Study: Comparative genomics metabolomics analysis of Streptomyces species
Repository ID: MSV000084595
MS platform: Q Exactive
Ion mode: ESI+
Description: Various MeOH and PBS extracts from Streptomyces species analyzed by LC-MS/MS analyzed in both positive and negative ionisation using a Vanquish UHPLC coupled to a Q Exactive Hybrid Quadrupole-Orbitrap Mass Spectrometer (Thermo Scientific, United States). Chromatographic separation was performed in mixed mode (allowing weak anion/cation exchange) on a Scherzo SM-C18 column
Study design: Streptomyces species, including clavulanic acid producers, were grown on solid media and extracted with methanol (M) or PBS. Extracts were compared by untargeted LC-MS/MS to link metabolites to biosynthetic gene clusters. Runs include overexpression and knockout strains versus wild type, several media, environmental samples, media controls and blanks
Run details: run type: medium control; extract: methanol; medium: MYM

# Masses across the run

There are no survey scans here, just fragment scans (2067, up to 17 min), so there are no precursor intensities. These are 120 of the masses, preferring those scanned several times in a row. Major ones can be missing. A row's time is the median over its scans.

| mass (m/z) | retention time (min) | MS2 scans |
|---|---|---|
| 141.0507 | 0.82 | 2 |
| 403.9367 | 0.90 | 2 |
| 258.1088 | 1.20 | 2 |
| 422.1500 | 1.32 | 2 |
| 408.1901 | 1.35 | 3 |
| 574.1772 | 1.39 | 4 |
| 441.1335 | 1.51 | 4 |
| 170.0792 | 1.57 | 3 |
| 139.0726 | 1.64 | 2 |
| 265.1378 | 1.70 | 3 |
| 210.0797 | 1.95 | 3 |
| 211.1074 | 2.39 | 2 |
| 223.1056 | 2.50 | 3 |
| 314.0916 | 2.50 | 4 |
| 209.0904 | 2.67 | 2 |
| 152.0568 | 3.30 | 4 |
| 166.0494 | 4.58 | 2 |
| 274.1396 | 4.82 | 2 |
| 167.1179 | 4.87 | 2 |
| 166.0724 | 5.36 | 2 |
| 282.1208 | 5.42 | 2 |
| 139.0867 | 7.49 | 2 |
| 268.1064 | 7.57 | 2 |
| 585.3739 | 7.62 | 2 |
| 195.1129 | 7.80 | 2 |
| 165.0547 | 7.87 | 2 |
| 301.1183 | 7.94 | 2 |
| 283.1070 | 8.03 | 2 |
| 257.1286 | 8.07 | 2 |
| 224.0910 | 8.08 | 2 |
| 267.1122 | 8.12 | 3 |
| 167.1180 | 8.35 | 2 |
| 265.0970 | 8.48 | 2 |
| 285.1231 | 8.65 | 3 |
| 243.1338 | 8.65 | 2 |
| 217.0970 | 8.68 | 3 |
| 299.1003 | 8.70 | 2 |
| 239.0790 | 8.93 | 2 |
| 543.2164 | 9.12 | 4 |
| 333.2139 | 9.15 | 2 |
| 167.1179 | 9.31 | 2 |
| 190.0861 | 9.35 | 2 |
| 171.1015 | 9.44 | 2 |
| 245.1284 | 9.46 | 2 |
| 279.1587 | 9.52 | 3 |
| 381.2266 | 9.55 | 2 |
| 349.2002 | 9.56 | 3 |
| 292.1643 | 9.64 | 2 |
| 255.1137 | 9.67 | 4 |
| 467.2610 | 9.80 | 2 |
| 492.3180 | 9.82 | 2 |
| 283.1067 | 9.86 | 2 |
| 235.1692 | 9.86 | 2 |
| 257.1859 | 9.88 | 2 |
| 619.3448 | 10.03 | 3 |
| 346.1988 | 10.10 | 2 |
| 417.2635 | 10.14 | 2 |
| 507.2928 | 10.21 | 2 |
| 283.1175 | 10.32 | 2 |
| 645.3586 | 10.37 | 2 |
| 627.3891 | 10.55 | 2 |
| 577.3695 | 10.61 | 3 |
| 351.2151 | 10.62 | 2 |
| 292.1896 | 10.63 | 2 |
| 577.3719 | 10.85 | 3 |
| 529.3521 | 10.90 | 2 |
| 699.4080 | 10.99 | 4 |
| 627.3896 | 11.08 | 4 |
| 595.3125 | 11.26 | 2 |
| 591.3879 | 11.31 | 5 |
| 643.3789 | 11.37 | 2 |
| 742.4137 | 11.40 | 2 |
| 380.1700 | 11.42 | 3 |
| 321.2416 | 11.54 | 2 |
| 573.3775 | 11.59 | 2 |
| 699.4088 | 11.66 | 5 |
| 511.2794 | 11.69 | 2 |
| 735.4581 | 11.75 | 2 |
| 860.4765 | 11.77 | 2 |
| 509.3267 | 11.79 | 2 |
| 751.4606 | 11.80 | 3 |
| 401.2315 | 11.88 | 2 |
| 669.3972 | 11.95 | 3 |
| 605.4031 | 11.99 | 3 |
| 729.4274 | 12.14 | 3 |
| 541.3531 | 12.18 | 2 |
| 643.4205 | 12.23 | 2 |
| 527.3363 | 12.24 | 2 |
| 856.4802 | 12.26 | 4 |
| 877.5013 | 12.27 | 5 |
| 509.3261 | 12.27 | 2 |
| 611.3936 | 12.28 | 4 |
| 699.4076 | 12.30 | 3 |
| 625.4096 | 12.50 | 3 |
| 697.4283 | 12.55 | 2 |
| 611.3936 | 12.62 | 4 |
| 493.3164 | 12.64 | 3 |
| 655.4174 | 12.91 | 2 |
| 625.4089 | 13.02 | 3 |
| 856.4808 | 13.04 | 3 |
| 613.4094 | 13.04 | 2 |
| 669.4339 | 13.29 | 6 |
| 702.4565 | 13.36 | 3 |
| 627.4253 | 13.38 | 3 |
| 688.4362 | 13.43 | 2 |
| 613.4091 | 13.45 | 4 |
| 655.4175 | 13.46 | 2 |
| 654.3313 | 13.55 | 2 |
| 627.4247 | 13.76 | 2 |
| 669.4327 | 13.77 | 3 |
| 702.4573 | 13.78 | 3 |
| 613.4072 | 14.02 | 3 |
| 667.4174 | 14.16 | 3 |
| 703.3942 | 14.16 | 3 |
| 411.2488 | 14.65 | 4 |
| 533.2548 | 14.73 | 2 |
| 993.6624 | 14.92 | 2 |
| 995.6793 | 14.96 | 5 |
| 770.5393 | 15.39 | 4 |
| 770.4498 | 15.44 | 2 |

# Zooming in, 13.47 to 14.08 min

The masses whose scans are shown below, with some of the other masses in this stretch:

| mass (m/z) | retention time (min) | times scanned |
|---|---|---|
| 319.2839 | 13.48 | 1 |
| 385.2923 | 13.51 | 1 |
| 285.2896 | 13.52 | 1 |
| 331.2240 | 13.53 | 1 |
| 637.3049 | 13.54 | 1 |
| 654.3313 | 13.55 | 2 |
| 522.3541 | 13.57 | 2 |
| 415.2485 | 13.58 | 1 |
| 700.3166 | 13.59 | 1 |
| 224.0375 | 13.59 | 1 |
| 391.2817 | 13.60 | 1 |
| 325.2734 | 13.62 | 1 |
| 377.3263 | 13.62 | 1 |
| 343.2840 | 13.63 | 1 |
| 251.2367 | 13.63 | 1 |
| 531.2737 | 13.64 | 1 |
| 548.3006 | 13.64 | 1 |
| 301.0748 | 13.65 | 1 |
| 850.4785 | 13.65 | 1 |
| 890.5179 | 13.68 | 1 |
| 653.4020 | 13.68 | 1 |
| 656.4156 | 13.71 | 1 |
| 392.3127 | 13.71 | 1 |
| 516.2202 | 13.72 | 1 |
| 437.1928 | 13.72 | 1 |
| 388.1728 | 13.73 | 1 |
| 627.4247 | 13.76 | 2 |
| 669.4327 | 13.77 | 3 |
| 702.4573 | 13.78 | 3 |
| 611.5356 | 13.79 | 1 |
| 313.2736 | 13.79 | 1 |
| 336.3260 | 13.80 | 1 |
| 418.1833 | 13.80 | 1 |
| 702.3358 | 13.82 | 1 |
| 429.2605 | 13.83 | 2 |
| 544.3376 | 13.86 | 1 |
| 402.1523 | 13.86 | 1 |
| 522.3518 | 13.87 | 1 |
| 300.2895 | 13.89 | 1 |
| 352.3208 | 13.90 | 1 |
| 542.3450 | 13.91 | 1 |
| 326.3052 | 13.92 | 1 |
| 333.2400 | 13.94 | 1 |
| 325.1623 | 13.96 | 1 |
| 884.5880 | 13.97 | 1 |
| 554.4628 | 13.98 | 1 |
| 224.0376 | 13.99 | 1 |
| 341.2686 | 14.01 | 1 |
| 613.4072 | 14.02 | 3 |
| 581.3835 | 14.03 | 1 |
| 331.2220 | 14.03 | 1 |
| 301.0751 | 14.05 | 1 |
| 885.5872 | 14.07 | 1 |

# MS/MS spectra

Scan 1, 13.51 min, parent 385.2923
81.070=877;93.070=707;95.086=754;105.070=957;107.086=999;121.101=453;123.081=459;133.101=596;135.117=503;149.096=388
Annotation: [M+Na]+ of C20H42O5; a weak lead is 3,6,9,12-Tetraoxatetracosan-1-ol, CCCCCCCCCCCCOCCOCCOCCOCCO or something close to it. This ion alone may not settle the call.
Assigned peaks:
  81.070 C6H9+
  93.070 C7H9+
  95.086 C7H11+
  105.070 C8H9+
  107.086 C8H11+
  121.101 C9H13+
  123.081 C8H11O+
  133.101 C10H13+
  135.117 C10H15+
  149.096 C10H13O+

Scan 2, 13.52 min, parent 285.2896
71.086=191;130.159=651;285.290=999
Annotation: Likely formula C17H36N2O ([M+H]+, ion C17H37N2O+). Likely class: Organic carbonic acids and derivatives.
Assigned peaks:
  71.086 C5H11+
  130.159 C8H20N+
  285.290 precursor

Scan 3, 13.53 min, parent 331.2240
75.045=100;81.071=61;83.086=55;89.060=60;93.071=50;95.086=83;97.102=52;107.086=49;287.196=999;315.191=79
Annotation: By mass alone: 97.102 C7H13+, 95.086 C7H11+, 89.060 C4H9O2+, 83.086 C6H11+, 81.071 C6H9+, 75.045 C3H7O2+.

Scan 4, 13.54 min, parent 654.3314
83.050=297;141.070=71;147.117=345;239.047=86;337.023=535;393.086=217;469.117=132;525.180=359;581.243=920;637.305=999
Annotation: [M+NH4]+ of C33H50O8P2; best candidate, uncertain: CC(C)(C)c1ccc(OP2(=O)OCC3(CO2)COP(=O)(Oc2ccc(C(C)(C)C)cc2C(C)(C)C)OC3)c(C(C)(C)C)c1. Likely class: Organic phosphoric acids and derivatives.
Assigned peaks:
  83.050 C5H7O+
  141.070 C11H9+
  147.117 C11H15+
  239.047 C11H12O4P+
  337.023 C11H15O8P2+
  393.086 C15H23O8P2+
  469.117 C21H27O8P2+
  525.180 C25H35O8P2+
  581.243 C29H43O8P2+ (loss of C4H11N)
  637.305 C33H51O8P2+ (loss of NH3)
Possible structures for C33H50O8P2 [M+NH4]+ (probability):
  CC(C)(C)c1ccc(OP2(=O)OCC3(CO2)COP(=O)(Oc2ccc(C(C)(C)C)cc2C(C)(C)C)OC3)c(C(C)(C)C)c1 (0.65)
  other (0.35)

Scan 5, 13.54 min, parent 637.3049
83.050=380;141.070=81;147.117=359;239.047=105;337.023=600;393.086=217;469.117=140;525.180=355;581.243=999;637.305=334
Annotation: Elutes with scan 4, and the two masses fit one molecule, C33H50O8P2, as [M+NH4]+ there and [M+H]+ here. So this ion is probably C33H51O8P2+.
Assigned peaks:
  83.050 C5H7O+
  141.070 C11H9+
  147.117 C11H15+
  239.047 C11H12O4P+
  337.023 C11H15O8P2+
  393.086 C15H23O8P2+
  469.117 C21H27O8P2+
  525.180 C25H35O8P2+
  581.243 C29H43O8P2+ (loss of C4H8)
  637.305 precursor
Possible structures for C33H50O8P2 [M+H]+ (probability):
  CC(C)(C)c1ccc(OP2(=O)OCC3(CO2)COP(=O)(Oc2ccc(C(C)(C)C)cc2C(C)(C)C)OC3)c(C(C)(C)C)c1 (0.49)
  other (0.51)

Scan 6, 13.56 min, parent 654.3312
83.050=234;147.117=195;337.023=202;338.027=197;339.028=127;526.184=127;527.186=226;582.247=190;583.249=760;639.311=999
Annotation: Tentative composition C33H54NO8P2+. A better scan would help confirm this.
Assigned peaks:
  83.050 C5H7O+
  147.117 C11H15+
  337.023 C11H15O8P2+
  338.027 C18H12O3P2+•
  527.186 C24H35NO8P2+•
  583.249 C28H43NO8P2+•
  639.311 C32H51NO8P2+•

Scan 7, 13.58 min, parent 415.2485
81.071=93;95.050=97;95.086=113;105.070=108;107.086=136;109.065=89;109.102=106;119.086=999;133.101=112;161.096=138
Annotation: The ion is C25H35O5+.
Assigned peaks:
  81.071 C6H9+
  95.050 C6H7O+
  95.086 C7H11+
  105.070 C8H9+
  107.086 C8H11+
  109.065 C7H9O+
  109.102 C8H13+
  119.086 C9H11+
  133.101 C10H13+
  161.096 C11H13O+

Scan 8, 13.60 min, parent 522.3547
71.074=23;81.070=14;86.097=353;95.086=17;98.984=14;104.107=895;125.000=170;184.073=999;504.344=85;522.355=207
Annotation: Lipid: LPC 18:1 (C26H52NO7P, [M+H]+). The chain is known only by its carbons and double bonds.
Assigned peaks:
  86.097 C5H12N+
  104.107 C5H14NO+
  125.000 C2H6O4P+
  184.073 C5H15NO4P+
  504.344 C26H51NO6P+ (loss of H2O)
  522.355 precursor

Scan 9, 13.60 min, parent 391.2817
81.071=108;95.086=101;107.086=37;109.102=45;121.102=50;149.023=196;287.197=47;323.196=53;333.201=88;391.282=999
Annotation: Tentative composition C22H40NaO4+.
Assigned peaks:
  81.071 C6H9+
  95.086 C7H11+
  107.086 C8H11+
  109.102 C8H13+
  121.102 C9H13+
  391.282 precursor

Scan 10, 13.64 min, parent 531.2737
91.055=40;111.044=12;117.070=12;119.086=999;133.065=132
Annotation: Tentative formulas, best first: C33H39O6+ 0.82; C25H43N2O8S+ 0.10. Under C33H39O6+: peaks explained: 133.065 C9H9O+, 119.086 C9H11+.

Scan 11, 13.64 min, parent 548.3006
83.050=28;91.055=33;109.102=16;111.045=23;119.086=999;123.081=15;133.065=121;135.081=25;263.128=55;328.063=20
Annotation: Tentative formulas, best first: C33H42NO6+ 0.80. Under C33H42NO6+: assigned ions: 263.128 C15H19O4+, 133.065 C9H9O+, 119.086 C9H11+.

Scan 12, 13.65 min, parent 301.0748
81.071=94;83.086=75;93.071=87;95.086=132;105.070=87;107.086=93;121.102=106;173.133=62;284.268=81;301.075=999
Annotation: Tentative composition C14H13N4O2S+. A better scan would help confirm this.

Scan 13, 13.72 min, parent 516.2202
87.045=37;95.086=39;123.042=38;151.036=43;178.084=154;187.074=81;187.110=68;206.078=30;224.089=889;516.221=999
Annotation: Tentative composition C25H35NNaO9+.
Assigned peaks:
  87.045 C4H7O2+
  95.086 C7H11+
  123.042 C5H8NaO2+
  151.036 C6H8NaO3+
  178.084 C8H13NNaO2+
  187.074 C10H12NaO2+
  187.110 C11H16NaO+
  224.089 C9H15NNaO4+
  516.221 precursor

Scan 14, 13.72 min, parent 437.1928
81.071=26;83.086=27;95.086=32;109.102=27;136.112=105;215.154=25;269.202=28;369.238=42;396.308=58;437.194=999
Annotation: By mass alone: 136.112 C9H14N+, 109.102 C8H13+, 95.086 C7H11+.

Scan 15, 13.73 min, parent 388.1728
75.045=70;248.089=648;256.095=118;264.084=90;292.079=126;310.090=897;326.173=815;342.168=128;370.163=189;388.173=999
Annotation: Likely formula C19H27NO6 ([M+Na]+, ion C19H27NNaO6+).
Assigned peaks:
  75.045 C3H7O2+
  248.089 C11H15NNaO4+
  256.095 C13H15NNaO3+
  292.079 C12H15NNaO6+ (loss of C7H12)
  326.173 C18H25NNaO3+ (loss of CH2O3)
  342.168 C18H25NNaO4+ (loss of CH2O2)
  370.163 C19H25NNaO5+ (loss of H2O)
  388.173 precursor
Possible structures for C19H27NO6 [M+Na]+ (probability):
  Harzianic acid, CCCC=CC=CC(O)=C1C(=O)C(CC(O)(C(=O)O)C(C)C)N(C)C1=O (0.44)
  CCCC=CC=CC(O)=C1C(=O)NC(CC(O)(C(=O)O)C(C)CC)C1=O (in silico) (0.03)
  other (0.53)

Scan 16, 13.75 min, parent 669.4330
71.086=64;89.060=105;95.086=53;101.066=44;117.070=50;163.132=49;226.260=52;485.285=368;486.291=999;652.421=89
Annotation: By mass alone: 95.086 C7H11+, 89.060 C4H9O2+, 71.086 C5H11+.

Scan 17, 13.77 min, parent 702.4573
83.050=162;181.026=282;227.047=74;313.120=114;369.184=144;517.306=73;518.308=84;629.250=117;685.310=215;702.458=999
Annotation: By mass alone: 83.050 C5H7O+.

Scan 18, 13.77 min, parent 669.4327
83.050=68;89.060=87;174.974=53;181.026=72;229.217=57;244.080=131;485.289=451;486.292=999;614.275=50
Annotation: By mass alone: 89.060 C4H9O2+, 83.050 C5H7O+.

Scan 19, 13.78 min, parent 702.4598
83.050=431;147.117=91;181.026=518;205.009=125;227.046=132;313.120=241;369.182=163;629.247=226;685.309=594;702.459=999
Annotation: By mass alone: 147.117 C11H15+, 83.050 C5H7O+.

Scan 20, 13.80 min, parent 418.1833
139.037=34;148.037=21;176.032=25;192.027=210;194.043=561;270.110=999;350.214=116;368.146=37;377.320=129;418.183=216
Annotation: Likely formula C20H29NO7 ([M+Na]+, ion C20H29NNaO7+).
Assigned peaks:
  192.027 C7H7NNaO4+
  194.043 C7H9NNaO4+
  270.110 C14H17NNaO3+
  418.183 precursor

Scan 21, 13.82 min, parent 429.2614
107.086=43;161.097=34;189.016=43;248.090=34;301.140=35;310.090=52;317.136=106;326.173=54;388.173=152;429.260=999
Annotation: Likely formula C24H38O5 ([M+Na]+, ion C24H38NaO5+). A better scan would help confirm this.
Assigned peaks:
  107.086 C8H11+
  161.097 C11H13O+
  189.016 C8H6NaO4+
  317.136 C16H22NaO5+
  429.260 precursor

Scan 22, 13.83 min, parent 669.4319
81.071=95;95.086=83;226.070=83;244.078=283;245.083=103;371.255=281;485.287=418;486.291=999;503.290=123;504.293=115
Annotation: By mass alone: 95.086 C7H11+, 81.071 C6H9+.

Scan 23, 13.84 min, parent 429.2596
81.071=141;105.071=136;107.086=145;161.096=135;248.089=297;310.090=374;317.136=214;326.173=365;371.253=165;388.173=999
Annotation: By mass alone: 107.086 C8H11+, 105.071 C8H9+.

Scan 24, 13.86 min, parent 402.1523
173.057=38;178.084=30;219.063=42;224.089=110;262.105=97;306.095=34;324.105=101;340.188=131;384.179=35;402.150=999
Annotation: Losses from the precursor: C6H6 to 324.105.

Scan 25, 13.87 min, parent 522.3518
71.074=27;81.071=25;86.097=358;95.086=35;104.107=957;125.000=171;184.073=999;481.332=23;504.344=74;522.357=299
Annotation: Tentative formulas, best first: C26H49N3NaO6+ 0.15. By mass alone: 104.107 C5H14NO+, 86.097 C5H12N+. Often a marker: 104.107 (choline); isomers are possible.

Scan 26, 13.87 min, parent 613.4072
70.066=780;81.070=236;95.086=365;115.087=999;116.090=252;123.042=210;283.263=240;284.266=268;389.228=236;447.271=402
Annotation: By mass alone: 115.087 C5H11N2O+, 95.086 C7H11+, 81.070 C6H9+, 70.066 C4H8N+. Often a marker: 70.066 (proline immonium); isomers are possible.

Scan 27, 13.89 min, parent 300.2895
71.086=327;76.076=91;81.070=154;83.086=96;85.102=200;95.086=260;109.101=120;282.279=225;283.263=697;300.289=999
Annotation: [M+H]+ of C18H37NO2; probably Palmitoylethanolamide, CCCCCCCCCCCCCCCC(=O)NCCO or a near isomer. Likely class: Organonitrogen compounds.
Assigned peaks:
  71.086 C5H11+
  76.076 C3H10NO+
  81.070 C6H9+
  83.086 C6H11+
  85.102 C6H13+
  95.086 C7H11+
  109.101 C8H13+
  282.279 C18H36NO+ (loss of H2O)
  283.263 C18H35O2+ (loss of NH3)
  300.289 precursor

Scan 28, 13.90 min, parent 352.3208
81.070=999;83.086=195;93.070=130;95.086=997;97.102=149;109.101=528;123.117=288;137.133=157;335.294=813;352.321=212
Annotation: A weak lead: FA 22:3, C22H38O2, [M+NH4]+.
Assigned peaks:
  81.070 C6H9+
  83.086 C6H11+
  93.070 C7H9+
  95.086 C7H11+
  97.102 C7H13+
  109.101 C8H13+
  123.117 C9H15+
  137.133 C10H17+
  335.294 C22H39O2+ (loss of NH3)
  352.321 precursor

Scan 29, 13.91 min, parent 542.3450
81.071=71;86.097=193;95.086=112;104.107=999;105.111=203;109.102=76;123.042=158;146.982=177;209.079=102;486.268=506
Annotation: By mass alone: 104.107 C5H14NO+, 86.097 C5H12N+. Often a marker: 104.107 (choline), 86.097 (leucine or isoleucine immonium); isomers are possible.

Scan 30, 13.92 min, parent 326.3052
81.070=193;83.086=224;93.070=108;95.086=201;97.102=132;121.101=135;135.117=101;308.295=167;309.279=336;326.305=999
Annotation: A weak lead: NAE 18:1, C20H39NO2, [M+H]+.
Assigned peaks:
  81.070 C6H9+
  83.086 C6H11+
  93.070 C7H9+
  95.086 C7H11+
  97.102 C7H13+
  121.101 C9H13+
  135.117 C10H15+
  308.295 C20H38NO+ (loss of H2O)
  309.279 C20H37O2+ (loss of NH3)
  326.305 precursor

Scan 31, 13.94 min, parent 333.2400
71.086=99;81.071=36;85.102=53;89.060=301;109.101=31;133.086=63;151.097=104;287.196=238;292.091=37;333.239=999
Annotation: Tentative composition C19H34NaO3+. This ion alone may not settle the call.
Assigned peaks:
  71.086 C5H11+
  81.071 C6H9+
  85.102 C6H13+
  109.101 C8H13+
  333.239 precursor

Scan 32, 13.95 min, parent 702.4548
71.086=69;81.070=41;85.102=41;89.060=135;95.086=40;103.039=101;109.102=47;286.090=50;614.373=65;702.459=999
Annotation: By mass alone: 109.102 C8H13+, 103.039 C4H7O3+, 95.086 C7H11+, 89.060 C4H9O2+, 81.070 C6H9+. Often a marker: 89.060 (polyethylene glycol unit); isomers are possible.

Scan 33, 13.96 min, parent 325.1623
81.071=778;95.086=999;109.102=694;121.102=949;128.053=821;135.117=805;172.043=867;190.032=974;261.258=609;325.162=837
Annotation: By mass alone: 135.117 C10H15+, 121.102 C9H13+, 109.102 C8H13+, 95.086 C7H11+, 81.071 C6H9+.

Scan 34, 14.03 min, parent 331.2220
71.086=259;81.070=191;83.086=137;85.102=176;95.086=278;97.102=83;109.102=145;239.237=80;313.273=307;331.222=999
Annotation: By mass alone: 109.102 C8H13+, 97.102 C7H13+, 95.086 C7H11+, 85.102 C6H13+, 83.086 C6H11+, 81.070 C6H9+, 71.086 C5H11+.

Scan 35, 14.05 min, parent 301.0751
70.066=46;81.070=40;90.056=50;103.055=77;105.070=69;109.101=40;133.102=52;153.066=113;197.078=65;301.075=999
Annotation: Tentative formulas, best first: C14H13N4O2S+ 0.62; C8H14N4NaO7+ 0.13. The first would be C14H12N4O2S as [M+H]+. Under C14H13N4O2S+: peaks explained: 153.066 C7H9N2O2+, 105.070 C8H9+, 103.055 C8H7+, 81.070 C6H9+, 70.066 C4H8N+.

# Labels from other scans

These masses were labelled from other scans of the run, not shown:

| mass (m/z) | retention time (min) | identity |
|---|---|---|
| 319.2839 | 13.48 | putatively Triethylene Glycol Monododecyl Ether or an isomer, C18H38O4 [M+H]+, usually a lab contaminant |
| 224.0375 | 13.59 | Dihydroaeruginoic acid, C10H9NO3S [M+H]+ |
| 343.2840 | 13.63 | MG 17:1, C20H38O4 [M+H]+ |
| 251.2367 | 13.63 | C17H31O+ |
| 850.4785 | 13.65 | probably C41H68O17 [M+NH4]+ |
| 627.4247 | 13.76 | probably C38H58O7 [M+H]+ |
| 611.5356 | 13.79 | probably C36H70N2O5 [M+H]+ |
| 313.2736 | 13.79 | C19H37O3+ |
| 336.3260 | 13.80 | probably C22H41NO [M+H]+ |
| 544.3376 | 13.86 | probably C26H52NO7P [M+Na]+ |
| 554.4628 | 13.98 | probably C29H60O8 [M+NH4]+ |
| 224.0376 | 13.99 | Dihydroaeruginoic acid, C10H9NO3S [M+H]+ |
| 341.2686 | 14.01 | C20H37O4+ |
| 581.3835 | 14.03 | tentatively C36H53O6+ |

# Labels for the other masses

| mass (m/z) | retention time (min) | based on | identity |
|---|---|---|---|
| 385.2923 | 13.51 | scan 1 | tentatively 3,6,9,12-Tetraoxatetracosan-1-ol or an isomer, C20H42O5 [M+Na]+, usually a lab contaminant |
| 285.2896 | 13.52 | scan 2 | probably C17H36N2O [M+H]+ |
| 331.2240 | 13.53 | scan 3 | not assigned |
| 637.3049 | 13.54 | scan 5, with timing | probably [M+H]+ of the molecule that gives 654.3313 (C33H50O8P2), usually a lab contaminant |
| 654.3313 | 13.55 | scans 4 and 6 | tentatively CC(C)(C)c1ccc(OP2(=O)OCC3(CO2)COP(=O)(Oc2ccc(C(C)(C)C)cc2C(C)(C)C)OC3)c(C(C)(C)C)c1, C33H50O8P2 [M+NH4]+, usually a lab contaminant |
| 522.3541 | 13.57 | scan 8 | LPC 18:1, C26H52NO7P [M+H]+ |
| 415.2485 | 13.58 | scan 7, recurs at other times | C25H35O5+ (perhaps background, or a peak's tail) |
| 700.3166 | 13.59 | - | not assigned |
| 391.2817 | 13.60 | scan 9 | tentatively C22H40NaO4+ |
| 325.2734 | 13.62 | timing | probably [M+H-H2O]+ of the molecule that gives 343.2840 (MG 17:1) |
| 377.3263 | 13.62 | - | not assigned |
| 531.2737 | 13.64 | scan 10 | not assigned |
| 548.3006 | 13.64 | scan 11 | not assigned |
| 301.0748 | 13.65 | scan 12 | tentatively C14H13N4O2S+ |
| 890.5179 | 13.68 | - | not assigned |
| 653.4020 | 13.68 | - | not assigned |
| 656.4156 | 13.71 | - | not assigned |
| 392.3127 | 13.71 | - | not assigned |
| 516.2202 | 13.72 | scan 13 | tentatively C25H35NNaO9+ |
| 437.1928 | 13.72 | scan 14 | not assigned |
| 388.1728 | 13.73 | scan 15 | probably C19H27NO6 [M+Na]+ |
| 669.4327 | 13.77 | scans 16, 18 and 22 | not assigned |
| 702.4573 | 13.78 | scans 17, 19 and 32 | not assigned |
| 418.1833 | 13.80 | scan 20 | probably C20H29NO7 [M+Na]+ |
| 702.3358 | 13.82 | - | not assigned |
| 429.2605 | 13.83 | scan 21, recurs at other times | probably C24H38O5 [M+Na]+ (perhaps background, or a peak's tail) |
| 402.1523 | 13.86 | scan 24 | not assigned |
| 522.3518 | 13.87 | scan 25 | not assigned |
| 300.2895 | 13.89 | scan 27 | likely Palmitoylethanolamide or an isomer, C18H37NO2 [M+H]+ |
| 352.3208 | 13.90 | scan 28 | tentatively FA 22:3, C22H38O2 [M+NH4]+ |
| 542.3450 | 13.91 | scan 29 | not assigned |
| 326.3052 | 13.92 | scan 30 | tentatively NAE 18:1, C20H39NO2 [M+H]+ |
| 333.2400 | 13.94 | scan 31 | tentatively C19H34NaO3+ |
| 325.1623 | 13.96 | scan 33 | not assigned |
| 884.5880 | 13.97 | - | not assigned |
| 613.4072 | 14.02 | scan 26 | not assigned |
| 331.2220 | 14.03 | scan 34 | not assigned |
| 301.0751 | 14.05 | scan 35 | not assigned |
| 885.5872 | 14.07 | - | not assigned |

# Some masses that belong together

- At 13.55 min, 2 masses probably come from one molecule, tentatively CC(C)(C)c1ccc(OP2(=O)OCC3(CO2)COP(=O)(Oc2ccc(C(C)(C)C)cc2C(C)(C)C)OC3)c(C(C)(C)C)c1 (C33H50O8P2), usually a lab contaminant: 654.3313 [M+NH4]+ and 637.3049 [M+H]+.
- At 13.63 min, 2 masses probably come from one molecule, MG 17:1 (C20H38O4): 343.2840 [M+H]+ and 325.2734 [M+H-H2O]+.